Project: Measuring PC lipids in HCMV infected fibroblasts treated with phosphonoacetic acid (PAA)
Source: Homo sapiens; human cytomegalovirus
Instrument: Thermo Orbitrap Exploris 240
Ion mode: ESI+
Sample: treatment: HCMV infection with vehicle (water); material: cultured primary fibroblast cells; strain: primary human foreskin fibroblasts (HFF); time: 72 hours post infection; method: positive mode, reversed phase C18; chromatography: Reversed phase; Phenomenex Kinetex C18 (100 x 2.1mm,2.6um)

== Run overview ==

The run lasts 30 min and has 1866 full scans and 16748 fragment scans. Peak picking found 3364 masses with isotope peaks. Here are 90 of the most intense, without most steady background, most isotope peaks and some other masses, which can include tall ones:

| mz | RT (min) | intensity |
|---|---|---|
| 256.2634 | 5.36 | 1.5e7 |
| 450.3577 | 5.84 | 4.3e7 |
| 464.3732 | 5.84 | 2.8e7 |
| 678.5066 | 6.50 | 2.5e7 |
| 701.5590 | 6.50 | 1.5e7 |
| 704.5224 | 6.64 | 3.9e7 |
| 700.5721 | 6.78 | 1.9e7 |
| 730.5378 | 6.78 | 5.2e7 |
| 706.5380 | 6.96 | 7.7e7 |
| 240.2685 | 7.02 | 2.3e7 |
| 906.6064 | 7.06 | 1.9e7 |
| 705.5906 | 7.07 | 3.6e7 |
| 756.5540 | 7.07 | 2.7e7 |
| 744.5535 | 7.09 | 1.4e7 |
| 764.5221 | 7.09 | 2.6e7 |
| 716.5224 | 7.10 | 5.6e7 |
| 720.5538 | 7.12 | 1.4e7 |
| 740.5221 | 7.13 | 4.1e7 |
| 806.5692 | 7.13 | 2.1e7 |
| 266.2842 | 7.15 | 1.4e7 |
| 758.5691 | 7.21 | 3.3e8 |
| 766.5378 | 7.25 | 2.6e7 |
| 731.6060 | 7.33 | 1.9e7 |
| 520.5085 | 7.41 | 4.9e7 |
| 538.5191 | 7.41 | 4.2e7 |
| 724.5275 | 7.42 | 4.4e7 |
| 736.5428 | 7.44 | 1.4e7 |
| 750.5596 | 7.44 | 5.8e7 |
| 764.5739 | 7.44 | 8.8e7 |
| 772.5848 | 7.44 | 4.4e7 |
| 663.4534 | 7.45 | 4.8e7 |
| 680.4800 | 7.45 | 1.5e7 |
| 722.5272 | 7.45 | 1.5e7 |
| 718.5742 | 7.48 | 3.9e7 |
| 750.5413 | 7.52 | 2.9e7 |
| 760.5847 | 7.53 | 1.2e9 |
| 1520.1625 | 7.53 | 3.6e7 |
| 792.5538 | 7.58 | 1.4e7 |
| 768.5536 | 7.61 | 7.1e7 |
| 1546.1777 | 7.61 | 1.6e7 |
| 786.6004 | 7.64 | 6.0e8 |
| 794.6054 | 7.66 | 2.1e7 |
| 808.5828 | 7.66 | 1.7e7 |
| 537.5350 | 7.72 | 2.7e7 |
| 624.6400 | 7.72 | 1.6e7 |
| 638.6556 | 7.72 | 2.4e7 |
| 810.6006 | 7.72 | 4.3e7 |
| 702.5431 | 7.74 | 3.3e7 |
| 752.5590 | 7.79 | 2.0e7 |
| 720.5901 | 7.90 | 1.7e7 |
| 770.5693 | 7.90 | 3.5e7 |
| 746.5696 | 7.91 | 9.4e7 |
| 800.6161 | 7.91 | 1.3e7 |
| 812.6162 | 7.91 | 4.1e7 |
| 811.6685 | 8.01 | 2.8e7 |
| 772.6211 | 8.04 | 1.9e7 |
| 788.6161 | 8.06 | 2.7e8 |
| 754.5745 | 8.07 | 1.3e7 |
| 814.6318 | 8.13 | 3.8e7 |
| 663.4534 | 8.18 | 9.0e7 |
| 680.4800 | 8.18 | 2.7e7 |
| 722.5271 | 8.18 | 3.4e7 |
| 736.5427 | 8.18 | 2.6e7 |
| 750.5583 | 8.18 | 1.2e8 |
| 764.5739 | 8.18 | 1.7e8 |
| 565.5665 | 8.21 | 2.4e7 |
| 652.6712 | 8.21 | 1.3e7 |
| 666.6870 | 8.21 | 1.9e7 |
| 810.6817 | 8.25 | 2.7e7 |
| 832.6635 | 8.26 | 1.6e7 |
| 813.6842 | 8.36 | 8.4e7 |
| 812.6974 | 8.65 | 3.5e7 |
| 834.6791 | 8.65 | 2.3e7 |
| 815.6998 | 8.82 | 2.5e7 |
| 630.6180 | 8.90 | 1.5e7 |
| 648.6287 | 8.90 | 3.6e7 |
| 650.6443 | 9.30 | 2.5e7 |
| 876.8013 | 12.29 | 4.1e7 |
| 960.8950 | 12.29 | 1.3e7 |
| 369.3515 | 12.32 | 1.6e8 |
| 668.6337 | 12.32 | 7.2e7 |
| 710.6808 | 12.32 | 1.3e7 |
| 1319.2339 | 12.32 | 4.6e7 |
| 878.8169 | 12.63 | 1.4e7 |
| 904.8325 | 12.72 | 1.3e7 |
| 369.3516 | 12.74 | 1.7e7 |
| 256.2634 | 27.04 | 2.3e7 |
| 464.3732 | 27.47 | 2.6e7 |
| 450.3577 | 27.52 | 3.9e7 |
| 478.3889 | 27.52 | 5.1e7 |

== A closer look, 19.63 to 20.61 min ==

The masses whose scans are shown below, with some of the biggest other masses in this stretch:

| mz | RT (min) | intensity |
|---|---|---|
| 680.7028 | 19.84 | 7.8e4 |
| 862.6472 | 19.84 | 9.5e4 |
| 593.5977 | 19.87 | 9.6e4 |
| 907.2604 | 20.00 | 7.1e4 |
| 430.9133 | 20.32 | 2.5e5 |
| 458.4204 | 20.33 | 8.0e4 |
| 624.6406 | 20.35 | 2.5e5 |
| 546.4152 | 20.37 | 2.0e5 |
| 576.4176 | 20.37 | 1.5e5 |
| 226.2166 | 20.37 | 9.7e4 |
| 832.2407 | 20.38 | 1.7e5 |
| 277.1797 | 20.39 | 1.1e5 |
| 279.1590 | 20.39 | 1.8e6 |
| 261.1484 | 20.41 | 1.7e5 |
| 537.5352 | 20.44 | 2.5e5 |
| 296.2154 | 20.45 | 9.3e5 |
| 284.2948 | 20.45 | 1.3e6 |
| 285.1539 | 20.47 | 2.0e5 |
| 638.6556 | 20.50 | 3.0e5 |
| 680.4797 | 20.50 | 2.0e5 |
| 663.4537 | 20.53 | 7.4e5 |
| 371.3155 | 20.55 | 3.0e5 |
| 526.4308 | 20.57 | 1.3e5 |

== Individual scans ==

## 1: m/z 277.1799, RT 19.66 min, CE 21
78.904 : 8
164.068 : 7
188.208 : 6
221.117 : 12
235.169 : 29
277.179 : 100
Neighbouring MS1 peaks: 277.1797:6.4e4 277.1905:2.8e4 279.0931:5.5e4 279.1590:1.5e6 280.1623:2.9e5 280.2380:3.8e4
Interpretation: Composition C17H25O3+; not identified further.
Peak assignments: 277.179: precursor; 235.169: C15H23O2+; 221.117: C13H17O3+

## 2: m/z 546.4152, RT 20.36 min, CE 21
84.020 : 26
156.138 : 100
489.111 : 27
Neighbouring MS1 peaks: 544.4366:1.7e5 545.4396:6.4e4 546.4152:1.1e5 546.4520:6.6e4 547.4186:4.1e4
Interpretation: Best ion formula, uncertain: C33H56NO5+.
Peak assignments: 156.138: C9H18NO+

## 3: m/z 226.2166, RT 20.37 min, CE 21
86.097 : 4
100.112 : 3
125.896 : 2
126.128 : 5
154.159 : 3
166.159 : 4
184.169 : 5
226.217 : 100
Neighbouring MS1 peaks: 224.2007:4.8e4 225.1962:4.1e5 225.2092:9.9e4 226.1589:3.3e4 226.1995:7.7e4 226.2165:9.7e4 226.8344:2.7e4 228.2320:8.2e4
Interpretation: Best ion formula, uncertain: C14H28NO+. The spectrum may be mixed.
Peak assignments: 226.217: precursor; 184.169: C11H22NO+; 166.159: C11H20N+; 154.159: C10H20N+; 126.128: C8H16N+; 100.112: C6H14N+; 86.097: C5H12N+

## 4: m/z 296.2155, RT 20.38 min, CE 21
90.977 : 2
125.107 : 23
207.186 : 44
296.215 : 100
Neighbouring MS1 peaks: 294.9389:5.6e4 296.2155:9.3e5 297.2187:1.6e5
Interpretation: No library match. Formula candidates: C16H30N3S+, score 0.79. Top candidate: [M+H]+ of C16H29N3S. Assuming C16H30N3S+: assigned ions: 207.186 C13H23N2+, 125.107 C7H13N2+.

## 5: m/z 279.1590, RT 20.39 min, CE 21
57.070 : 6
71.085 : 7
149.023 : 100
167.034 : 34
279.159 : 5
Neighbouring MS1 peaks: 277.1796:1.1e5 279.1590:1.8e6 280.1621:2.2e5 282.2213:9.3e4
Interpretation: [M+H]+ of C16H22O4; best candidate, uncertain: MEHP, CCCCC(CC)COC(=O)c1ccccc1C(=O)O. Likely class: Benzene and substituted derivatives.
Possible structures for C16H22O4 [M+H]+ (probability): 0.67 MEHP, CCCCC(CC)COC(=O)c1ccccc1C(=O)O; 0.04 Octyl hydrogen phthalate, CCCCCCCCOC(=O)c1ccccc1C(=O)O; 0.29 something else
Peak assignments: 279.159: precursor; 167.034: C8H7O4+; 149.023: C8H5O3+; 71.085: C5H11+; 57.070: C4H9+

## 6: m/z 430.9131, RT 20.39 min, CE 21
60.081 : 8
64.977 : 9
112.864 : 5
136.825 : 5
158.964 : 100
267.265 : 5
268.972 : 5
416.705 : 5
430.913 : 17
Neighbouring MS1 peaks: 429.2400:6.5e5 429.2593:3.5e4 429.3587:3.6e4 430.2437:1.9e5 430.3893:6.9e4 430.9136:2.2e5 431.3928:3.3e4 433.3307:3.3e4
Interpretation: Likely salt cluster ion. A better scan would help confirm this. The spectrum may be mixed.

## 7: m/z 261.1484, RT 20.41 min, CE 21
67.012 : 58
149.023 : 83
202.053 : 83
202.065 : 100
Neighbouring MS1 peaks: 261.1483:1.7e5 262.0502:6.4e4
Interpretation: Best ion formula, uncertain: C16H21O3+.

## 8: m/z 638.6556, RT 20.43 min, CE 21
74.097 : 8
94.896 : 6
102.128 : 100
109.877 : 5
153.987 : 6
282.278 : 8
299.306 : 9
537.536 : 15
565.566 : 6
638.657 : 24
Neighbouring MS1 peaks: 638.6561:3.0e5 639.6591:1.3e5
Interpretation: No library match. Formula candidates: C40H84N3O2+, score 0.65. Assuming C40H84N3O2+: fragment formulas: 565.566 C36H73N2O2+, 537.536 C34H69N2O2+, 299.306 C18H39N2O+, 282.278 C18H36NO+, 102.128 C6H16N+, 74.097 C4H12N+.

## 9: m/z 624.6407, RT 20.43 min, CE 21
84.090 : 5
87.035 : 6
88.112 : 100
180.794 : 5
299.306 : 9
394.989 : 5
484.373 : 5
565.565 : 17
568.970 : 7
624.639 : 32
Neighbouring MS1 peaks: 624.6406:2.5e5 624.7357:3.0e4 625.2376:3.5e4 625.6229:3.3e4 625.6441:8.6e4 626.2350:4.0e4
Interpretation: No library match. Formula candidates: C39H82N3O2+, score 0.36.

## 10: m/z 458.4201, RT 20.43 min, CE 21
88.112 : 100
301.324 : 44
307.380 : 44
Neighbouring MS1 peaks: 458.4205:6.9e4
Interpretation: Best ion formula, uncertain: C27H56NO4+. A better scan would help confirm this.
Peak assignments: 88.112: C5H14N+

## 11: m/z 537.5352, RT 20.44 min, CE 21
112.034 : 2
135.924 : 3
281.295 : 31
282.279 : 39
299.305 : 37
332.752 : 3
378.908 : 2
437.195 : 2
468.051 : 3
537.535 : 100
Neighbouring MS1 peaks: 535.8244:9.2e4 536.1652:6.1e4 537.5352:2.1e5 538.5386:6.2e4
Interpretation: Likely N-[2-(hexadecanoylamino)ethyl]hexadecanamide, CCCCCCCCCCCCCCCC(=O)NCCNC(=O)CCCCCCCCCCCCCCC or a close isomer (C34H68N2O2, [M+H]+). Likely class: Fatty Acyls.
Peak assignments: 537.535: precursor; 299.305: C18H39N2O+; 282.279: C18H36NO+; 281.295: C18H37N2+

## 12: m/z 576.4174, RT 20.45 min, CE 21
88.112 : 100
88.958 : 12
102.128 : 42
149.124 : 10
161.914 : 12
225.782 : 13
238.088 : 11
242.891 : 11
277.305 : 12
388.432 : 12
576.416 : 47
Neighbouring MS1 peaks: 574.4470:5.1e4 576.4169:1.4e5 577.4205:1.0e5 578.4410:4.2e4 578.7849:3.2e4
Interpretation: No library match. No confident formula.

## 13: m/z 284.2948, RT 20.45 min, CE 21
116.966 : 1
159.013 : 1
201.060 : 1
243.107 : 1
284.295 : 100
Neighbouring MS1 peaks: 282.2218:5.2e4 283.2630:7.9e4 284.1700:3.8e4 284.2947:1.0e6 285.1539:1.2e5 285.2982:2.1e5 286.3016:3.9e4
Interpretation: Best ion formula, uncertain: C18H38NO+. May be an in-source fragment.

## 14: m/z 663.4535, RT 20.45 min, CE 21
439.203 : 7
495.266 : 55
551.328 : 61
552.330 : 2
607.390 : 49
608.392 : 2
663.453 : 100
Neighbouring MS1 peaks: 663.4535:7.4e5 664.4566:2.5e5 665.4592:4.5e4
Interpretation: Likely Tris(2,4-di-tert-butylphenyl)phosphate, CC(C)(C)c1ccc(OP(=O)(Oc2ccc(C(C)(C)C)cc2C(C)(C)C)Oc2ccc(C(C)(C)C)cc2C(C)(C)C)c(C(C)(C)C)c1 (C42H63O4P, [M+H]+). Likely class: Organic phosphoric acids and derivatives.
Possible structures for C42H63O4P [M+H]+ (probability): 0.81 Tris(2,4-di-tert-butylphenyl)phosphate, CC(C)(C)c1ccc(OP(=O)(Oc2ccc(C(C)(C)C)cc2C(C)(C)C)Oc2ccc(C(C)(C)C)cc2C(C)(C)C)c(C(C)(C)C)c1; 0.19 something else
Peak assignments: 663.453: precursor; 607.390: C38H56O4P+; 551.328: C34H48O4P+; 495.266: C30H40O4P+; 439.203: C26H32O4P+

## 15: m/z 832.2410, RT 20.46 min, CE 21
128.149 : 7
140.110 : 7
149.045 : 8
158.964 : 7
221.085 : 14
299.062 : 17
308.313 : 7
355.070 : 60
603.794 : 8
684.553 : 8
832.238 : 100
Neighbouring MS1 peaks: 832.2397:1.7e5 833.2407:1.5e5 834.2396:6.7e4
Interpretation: Likely siloxane background ion. A better scan would help confirm this.

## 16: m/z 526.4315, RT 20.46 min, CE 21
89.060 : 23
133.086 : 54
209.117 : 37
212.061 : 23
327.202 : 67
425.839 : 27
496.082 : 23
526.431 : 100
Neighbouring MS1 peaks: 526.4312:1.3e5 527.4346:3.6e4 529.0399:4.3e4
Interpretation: C27H60NO8+; most likely C27H56O8 as [M+NH4]+. No structure assigned. A better scan would help confirm this.
Possible structures for C27H56O8 [M+NH4]+ (probability): 0.21 CCCCCCCCCCCCCOCCOCCOCCOCCOCCOCCOCCO; 0.05 CCCCCCCCCCCC(C)OCCOCCOCCOCCOCCOCCOCCO (in silico); 0.74 something else
Peak assignments: 526.431: precursor; 327.202: C14H31O8+; 209.117: C12H17O3+

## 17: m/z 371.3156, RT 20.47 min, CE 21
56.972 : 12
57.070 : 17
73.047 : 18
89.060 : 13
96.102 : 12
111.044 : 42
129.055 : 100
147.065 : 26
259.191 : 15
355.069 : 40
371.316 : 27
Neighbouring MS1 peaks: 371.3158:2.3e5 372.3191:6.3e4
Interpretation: Likely Di(2-ethylhexyl) adipate, CCCCC(CC)COC(=O)CCCCC(=O)OCC(CC)CCCC (C22H42O4, [M+H]+). Likely class: Fatty Acyls.
Possible structures for C22H42O4 [M+H]+ (probability): 0.88 Di(2-ethylhexyl) adipate, CCCCC(CC)COC(=O)CCCCC(=O)OCC(CC)CCCC; 0.03 Dioctyl adipate, CCCCCCCCOC(=O)CCCCC(=O)OCCCCCCCC; 0.09 something else
Peak assignments: 371.316: precursor; 259.191: C14H27O4+ from *OC(=O)CCCCC(=O)OCC(CC)CCCC; 147.065: C6H11O4+; 129.055: C6H9O3+; 111.044: C6H7O2+; 57.070: C4H9+ from *CCCC

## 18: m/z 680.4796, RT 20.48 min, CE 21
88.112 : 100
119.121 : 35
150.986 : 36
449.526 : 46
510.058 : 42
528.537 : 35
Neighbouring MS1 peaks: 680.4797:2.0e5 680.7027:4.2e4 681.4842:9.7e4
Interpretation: Composition C42H67NO4P+; not identified further. Another ion of the same compound would help confirm this. Some main peaks are unassigned, so the spectrum may be mixed.

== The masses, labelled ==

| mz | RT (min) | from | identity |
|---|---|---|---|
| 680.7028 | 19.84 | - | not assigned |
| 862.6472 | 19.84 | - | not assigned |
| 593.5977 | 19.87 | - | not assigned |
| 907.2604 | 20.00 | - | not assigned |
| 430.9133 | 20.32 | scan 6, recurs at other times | probably a salt cluster ion (perhaps background, or a peak's tail) |
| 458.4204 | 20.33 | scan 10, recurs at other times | tentatively C27H56NO4+ (perhaps background, or a peak's tail) |
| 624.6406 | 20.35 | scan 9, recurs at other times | not assigned (perhaps background, or a peak's tail) |
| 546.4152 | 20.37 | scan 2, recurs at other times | tentatively C33H56NO5+ (perhaps background, or a peak's tail) |
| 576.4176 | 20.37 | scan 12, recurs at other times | not assigned (perhaps background, or a peak's tail) |
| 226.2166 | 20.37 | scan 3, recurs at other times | tentatively C14H28NO+ (the spectrum may be mixed) (perhaps background, or a peak's tail) |
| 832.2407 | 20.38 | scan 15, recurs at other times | probably a siloxane background ion (perhaps background, or a peak's tail) |
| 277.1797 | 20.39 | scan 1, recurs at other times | C17H25O3+ (perhaps background, or a peak's tail) |
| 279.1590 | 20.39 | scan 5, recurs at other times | tentatively MEHP, C16H22O4 [M+H]+, usually a lab contaminant (perhaps background, or a peak's tail) |
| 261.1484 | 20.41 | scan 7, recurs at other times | tentatively C16H21O3+ (perhaps background, or a peak's tail) |
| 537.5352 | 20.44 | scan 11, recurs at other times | likely N-[2-(hexadecanoylamino)ethyl]hexadecanamide or an isomer, C34H68N2O2 [M+H]+, usually a lab contaminant (perhaps background, or a peak's tail) |
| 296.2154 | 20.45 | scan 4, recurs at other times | not assigned (perhaps background, or a peak's tail) |
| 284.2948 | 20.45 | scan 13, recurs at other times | tentatively C18H38NO+ (perhaps background, or a peak's tail) |
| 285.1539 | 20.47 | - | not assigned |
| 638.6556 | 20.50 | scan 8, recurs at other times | not assigned (perhaps background, or a peak's tail) |
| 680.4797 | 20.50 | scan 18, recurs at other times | probably C42H67NO4P+ (the spectrum may be mixed) (perhaps background, or a peak's tail) |
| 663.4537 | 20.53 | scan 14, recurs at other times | likely Tris(2,4-di-tert-butylphenyl)phosphate, C42H63O4P [M+H]+, usually a lab contaminant (perhaps background, or a peak's tail) |
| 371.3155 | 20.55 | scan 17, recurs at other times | likely Di(2-ethylhexyl) adipate, C22H42O4 [M+H]+, usually a lab contaminant (perhaps background, or a peak's tail) |
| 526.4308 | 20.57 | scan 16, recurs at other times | probably C27H56O8 [M+NH4]+ (perhaps background, or a peak's tail) |